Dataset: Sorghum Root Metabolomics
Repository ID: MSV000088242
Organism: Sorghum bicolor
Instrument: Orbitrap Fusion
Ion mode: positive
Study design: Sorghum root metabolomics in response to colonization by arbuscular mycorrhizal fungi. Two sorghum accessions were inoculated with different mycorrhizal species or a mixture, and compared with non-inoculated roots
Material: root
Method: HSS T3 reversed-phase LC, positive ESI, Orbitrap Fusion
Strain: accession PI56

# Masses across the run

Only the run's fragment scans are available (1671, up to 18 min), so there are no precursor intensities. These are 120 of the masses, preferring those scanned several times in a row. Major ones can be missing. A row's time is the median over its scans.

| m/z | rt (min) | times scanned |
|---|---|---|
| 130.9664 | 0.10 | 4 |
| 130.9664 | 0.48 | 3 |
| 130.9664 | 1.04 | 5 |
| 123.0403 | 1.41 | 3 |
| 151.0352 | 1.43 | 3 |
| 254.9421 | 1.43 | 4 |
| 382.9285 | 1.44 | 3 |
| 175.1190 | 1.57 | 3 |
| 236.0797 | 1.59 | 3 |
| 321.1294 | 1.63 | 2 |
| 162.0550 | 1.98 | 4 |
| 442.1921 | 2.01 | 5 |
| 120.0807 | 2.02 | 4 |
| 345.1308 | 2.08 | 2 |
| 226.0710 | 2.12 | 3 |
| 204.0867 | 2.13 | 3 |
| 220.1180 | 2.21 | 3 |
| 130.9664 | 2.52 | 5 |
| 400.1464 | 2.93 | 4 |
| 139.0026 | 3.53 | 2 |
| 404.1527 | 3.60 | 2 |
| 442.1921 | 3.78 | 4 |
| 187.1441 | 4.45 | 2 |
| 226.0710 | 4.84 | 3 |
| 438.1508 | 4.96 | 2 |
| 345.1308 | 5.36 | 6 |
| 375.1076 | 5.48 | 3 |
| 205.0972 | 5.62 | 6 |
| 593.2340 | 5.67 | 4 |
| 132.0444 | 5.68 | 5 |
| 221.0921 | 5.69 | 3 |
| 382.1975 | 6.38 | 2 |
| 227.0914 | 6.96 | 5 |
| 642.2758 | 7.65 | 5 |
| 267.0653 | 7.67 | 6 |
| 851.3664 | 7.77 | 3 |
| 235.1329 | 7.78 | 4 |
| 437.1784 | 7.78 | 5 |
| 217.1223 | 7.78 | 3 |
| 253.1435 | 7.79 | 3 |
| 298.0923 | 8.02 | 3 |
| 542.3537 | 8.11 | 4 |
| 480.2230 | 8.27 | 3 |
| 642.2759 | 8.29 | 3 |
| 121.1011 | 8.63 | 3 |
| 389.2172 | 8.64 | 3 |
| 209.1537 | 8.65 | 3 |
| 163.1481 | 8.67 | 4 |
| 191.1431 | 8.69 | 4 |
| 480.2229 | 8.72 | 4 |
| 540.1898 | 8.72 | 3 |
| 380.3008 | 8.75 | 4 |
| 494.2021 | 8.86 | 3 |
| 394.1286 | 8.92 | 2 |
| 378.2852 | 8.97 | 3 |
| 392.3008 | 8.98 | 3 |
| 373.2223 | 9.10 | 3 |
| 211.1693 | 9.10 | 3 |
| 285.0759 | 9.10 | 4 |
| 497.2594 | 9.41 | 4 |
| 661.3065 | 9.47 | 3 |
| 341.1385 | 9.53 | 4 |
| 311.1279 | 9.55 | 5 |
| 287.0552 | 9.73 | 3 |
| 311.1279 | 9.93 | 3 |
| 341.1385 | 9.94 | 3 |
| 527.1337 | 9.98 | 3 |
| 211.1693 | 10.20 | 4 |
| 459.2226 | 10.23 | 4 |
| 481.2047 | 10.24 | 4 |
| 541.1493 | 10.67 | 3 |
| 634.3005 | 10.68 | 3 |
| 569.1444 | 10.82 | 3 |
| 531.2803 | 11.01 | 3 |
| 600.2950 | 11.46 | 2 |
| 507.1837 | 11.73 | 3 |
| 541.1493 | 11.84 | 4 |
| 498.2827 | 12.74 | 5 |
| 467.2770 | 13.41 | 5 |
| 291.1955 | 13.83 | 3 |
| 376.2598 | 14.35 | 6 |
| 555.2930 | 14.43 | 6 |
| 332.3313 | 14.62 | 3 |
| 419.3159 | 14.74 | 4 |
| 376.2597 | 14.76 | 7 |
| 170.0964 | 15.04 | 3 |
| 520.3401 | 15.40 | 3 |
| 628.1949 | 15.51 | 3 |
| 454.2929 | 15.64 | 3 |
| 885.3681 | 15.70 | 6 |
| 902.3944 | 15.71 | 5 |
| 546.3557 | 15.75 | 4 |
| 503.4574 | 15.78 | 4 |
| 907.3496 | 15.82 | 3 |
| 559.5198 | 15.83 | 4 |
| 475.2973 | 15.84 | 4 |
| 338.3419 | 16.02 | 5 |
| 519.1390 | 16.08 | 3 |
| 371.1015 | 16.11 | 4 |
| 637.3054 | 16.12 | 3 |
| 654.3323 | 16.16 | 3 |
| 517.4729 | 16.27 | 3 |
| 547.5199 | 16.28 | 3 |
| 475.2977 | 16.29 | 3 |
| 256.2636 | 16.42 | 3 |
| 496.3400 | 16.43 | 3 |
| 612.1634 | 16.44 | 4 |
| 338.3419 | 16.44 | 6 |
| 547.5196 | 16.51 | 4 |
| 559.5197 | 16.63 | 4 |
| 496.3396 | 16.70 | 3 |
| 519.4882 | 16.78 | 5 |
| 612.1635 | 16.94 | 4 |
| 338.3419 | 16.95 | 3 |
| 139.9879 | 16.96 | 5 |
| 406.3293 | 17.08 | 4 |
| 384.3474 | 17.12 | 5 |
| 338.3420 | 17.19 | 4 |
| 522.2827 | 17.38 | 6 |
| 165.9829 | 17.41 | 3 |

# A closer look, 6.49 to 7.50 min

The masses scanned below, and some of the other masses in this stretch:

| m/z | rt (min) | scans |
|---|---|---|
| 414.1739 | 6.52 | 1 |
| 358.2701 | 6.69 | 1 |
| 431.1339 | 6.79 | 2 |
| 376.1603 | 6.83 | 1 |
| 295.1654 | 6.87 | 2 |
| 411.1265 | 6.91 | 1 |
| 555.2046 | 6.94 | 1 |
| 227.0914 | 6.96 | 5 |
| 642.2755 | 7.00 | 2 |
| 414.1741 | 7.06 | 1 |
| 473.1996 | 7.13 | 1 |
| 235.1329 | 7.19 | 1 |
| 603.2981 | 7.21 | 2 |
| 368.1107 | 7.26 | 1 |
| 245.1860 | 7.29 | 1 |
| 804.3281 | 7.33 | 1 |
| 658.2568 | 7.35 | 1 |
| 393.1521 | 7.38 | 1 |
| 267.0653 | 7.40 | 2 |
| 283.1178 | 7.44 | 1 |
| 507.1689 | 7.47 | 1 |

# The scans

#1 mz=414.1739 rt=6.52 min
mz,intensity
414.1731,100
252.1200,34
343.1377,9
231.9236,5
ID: Mass differences fit C6H10O5 to 252.1200. Ion C17H29NNaO9+, likely [M+Na]+ of C17H29NO9; structure open. A better scan would help confirm this. (p = 0.74)

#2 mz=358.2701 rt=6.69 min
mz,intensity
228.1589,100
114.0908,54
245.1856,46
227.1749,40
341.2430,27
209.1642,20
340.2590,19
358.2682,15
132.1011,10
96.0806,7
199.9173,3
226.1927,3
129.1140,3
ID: Mass differences fit NH3 to 341.2430, H2O to 340.2590. Likely 6-[6-(6-aminohexanoylamino)hexanoylamino]hexanoic acid, NCCCCCC(=O)NCCCCCC(=O)NCCCCCC(=O)O (C18H35N3O4, [M+H]+). (p = 0.71).
Ranked candidates for C18H35N3O4 [M+H]+:
- 6-[6-(6-aminohexanoylamino)hexanoylamino]hexanoic acid, NCCCCCC(=O)NCCCCCC(=O)NCCCCCC(=O)O: 0.71
- none of these: 0.29

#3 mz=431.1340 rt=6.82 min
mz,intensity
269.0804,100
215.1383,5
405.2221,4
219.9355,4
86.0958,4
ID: Mass differences fit C6H10O5 to 269.0804. Best ion formula, uncertain: C22H23O9+. (p = 0.73).
Ranked candidates for C22H22O9 [M+H]+:
- Ononin, COc1ccc(-c2coc3cc(OC4OC(CO)C(O)C(O)C4O)ccc3c2=O)cc1: 0.07
- COc1ccc2c(=O)c(-c3ccc(OC4OC(CO)C(O)C(O)C4O)cc3)coc2c1: 0.05
- COc1ccc(-c2cc(=O)oc3cc(OC4OC(CO)C(O)C(O)C4O)ccc23)cc1: 0.04
- none of these: 0.84

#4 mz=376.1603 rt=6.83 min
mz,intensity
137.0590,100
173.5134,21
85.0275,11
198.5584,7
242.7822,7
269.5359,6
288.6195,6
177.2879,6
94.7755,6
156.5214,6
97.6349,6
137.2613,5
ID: Peaks explained: 137.0590 C8H9O2+, 85.0275 C4H5O2+. Ion formula C16H26NO9+; adduct and structure open. (p = 0.93)

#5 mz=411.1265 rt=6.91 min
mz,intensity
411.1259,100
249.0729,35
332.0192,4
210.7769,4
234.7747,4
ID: Mass differences fit C6H10O5 to 249.0729. Ion C17H24NaO10+, likely [M+Na]+ of C17H24O10; structure open. (p = 0.79)

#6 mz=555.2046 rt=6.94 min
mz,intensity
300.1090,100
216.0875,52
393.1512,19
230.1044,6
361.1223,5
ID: Not annotated.

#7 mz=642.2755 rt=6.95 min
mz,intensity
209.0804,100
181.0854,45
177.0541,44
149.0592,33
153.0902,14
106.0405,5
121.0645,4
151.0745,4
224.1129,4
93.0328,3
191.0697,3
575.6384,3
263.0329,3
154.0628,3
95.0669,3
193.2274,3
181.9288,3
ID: Assigned product ions: 209.0804 C11H13O4+, 181.0854 C10H13O3+, 177.0541 C10H9O3+, 149.0592 C9H9O2+. Ion C30H44NO14+, likely [M+NH4]+ of C30H40O14; structure open. (p = 0.90)

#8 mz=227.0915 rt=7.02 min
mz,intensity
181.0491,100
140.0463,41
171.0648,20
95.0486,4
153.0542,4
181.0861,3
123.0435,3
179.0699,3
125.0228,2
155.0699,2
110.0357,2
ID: Mass differences fit C2H6O to 181.0491. Assigned product ions: 181.0491 C9H9O4+, 171.0648 C8H11O4+, 95.0486 C6H7O+. Tentatively COc1cc(C(=O)CCO)cc(OC)c1O or a related isomer (C11H14O5, [M+H]+). (p = 0.52). Class: Organooxygen compounds.
Ranked candidates for C11H14O5 [M+H]+:
- COc1cc(C(=O)CCO)cc(OC)c1O: 0.33
- 3-hydroxy-1-(3-hydroxy-4,5-dimethoxyphenyl)propan-1-one, COc1cc(C(=O)CCO)cc(O)c1OC: 0.04
- none of these: 0.63

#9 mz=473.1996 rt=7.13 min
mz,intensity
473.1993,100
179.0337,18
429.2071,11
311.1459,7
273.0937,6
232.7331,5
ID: Mass differences fit CO2 to 429.2071, C6H10O5 to 311.1459. Assigned product ions: 429.2071 C19H34NaO9+, 179.0337 C9H7O4+. Ion C20H34NaO11+, likely [M+Na]+ of C20H34O11; structure open. (p = 0.74)

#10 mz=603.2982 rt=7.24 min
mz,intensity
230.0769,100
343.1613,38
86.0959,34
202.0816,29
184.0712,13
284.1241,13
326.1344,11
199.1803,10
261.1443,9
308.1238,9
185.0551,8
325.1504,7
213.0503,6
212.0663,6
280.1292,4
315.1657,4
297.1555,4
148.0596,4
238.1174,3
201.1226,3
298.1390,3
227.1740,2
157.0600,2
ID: Assigned ions: 230.0769 C8H12N3O5+, 202.0816 C7H12N3O4+, 86.0959 C5H12N+. Ion C25H43N6O11+, likely [M+H]+ of C25H42N6O11; structure open. (p = 0.99) Class: Carboxylic acids and derivatives.

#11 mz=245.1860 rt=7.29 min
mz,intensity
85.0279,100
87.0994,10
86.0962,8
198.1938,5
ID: Fragments: 86.0962 C5H12N+, 85.0279 C4H5O2+. Ion C12H25N2O3+, likely [M+H]+ of C12H24N2O3; structure open. (p = 0.92)

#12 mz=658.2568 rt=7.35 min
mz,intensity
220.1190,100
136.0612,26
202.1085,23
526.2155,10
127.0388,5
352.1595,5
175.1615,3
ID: C34H34F2N7O5+ fits the precursor's mass; [M+H]+ of C34H33F2N7O5. Structure not assigned.

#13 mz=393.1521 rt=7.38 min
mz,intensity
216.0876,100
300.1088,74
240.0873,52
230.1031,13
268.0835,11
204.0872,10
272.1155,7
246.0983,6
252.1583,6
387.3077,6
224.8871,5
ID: [M+H]+ of C16H20N6O6; best candidate, uncertain: COC(=O)NC(C(=O)OC)C(O)Cc1c(C)nc2n(C)c3nc[nH]c3c(=O)n12. (p = 0.66). Class: Carboxylic acids and derivatives.
Ranked candidates for C16H20N6O6 [M+H]+:
- COC(=O)NC(C(=O)OC)C(O)Cc1c(C)nc2n(C)c3nc[nH]c3c(=O)n12: 0.66
- COC(=O)NC(CC(O)c1c(C)nc2n(C)c3nc[nH]c3c(=O)n12)C(=O)OC (in silico): 0.03
- none of these: 0.31

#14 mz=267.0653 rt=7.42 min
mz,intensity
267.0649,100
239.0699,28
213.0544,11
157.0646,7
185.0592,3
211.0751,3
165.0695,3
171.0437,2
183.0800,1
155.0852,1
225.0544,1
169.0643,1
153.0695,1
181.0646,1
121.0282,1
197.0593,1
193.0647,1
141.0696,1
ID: Mass differences fit CO to 239.0699. Assigned ions: 239.0699 C15H11O3+, 213.0544 C13H9O3+, 211.0751 C14H11O2+, 185.0592 C12H9O2+, 171.0437 C11H7O2+, 165.0695 C13H9+. Ion C16H11O4+, likely [M+H]+ of C16H10O4; structure open. (p = 0.72)

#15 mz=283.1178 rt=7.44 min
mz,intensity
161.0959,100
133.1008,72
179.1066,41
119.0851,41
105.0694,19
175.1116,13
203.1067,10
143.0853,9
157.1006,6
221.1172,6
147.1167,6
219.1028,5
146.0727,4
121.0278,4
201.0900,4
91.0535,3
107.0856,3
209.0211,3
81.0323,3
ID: Fragments: 179.1066 C11H15O2+, 175.1116 C12H15O+, 161.0959 C11H13O+, 133.1008 C10H13+, 119.0851 C9H11+, 105.0694 C8H9+. Ion formula C14H19O6+; adduct and structure open. (p = 1.00)

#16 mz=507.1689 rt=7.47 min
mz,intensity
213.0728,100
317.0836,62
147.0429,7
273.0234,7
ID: Assigned ions: 317.0836 C11H18NaO9+, 213.0728 C8H14NaO5+. Best ion formula, uncertain: C19H32NaO14+. (p = 0.78)

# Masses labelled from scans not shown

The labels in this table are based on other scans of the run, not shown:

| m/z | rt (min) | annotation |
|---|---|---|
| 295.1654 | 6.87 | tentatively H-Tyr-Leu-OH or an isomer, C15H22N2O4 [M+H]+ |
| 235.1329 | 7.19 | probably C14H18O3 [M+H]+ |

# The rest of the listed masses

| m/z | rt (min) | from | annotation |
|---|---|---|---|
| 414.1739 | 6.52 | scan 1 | probably C17H29NO9 [M+Na]+ |
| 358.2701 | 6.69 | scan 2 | likely 6-[6-(6-aminohexanoylamino)hexanoylamino]hexanoic acid, C18H35N3O4 [M+H]+, usually a lab contaminant |
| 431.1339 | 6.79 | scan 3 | tentatively C22H23O9+ |
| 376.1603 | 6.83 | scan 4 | C16H26NO9+ |
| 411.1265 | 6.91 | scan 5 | probably C17H24O10 [M+Na]+ |
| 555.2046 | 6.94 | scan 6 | unlabelled |
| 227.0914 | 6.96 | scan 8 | tentatively COc1cc(C(=O)CCO)cc(OC)c1O or an isomer, C11H14O5 [M+H]+ |
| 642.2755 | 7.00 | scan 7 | probably C30H40O14 [M+NH4]+ |
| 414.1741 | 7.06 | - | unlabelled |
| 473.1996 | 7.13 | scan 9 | probably C20H34O11 [M+Na]+ |
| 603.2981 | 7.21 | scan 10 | probably C25H42N6O11 [M+H]+ |
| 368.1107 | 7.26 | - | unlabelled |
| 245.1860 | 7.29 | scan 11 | probably C12H24N2O3 [M+H]+ |
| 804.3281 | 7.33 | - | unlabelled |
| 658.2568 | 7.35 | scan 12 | probably C34H33F2N7O5 [M+H]+ |
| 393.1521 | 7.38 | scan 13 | tentatively COC(=O)NC(C(=O)OC)C(O)Cc1c(C)nc2n(C)c3nc[nH]c3c(=O)n12, C16H20N6O6 [M+H]+ |
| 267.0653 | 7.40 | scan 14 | probably C16H10O4 [M+H]+ |
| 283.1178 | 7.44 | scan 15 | C14H19O6+ |
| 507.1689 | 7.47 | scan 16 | tentatively C19H32NaO14+ |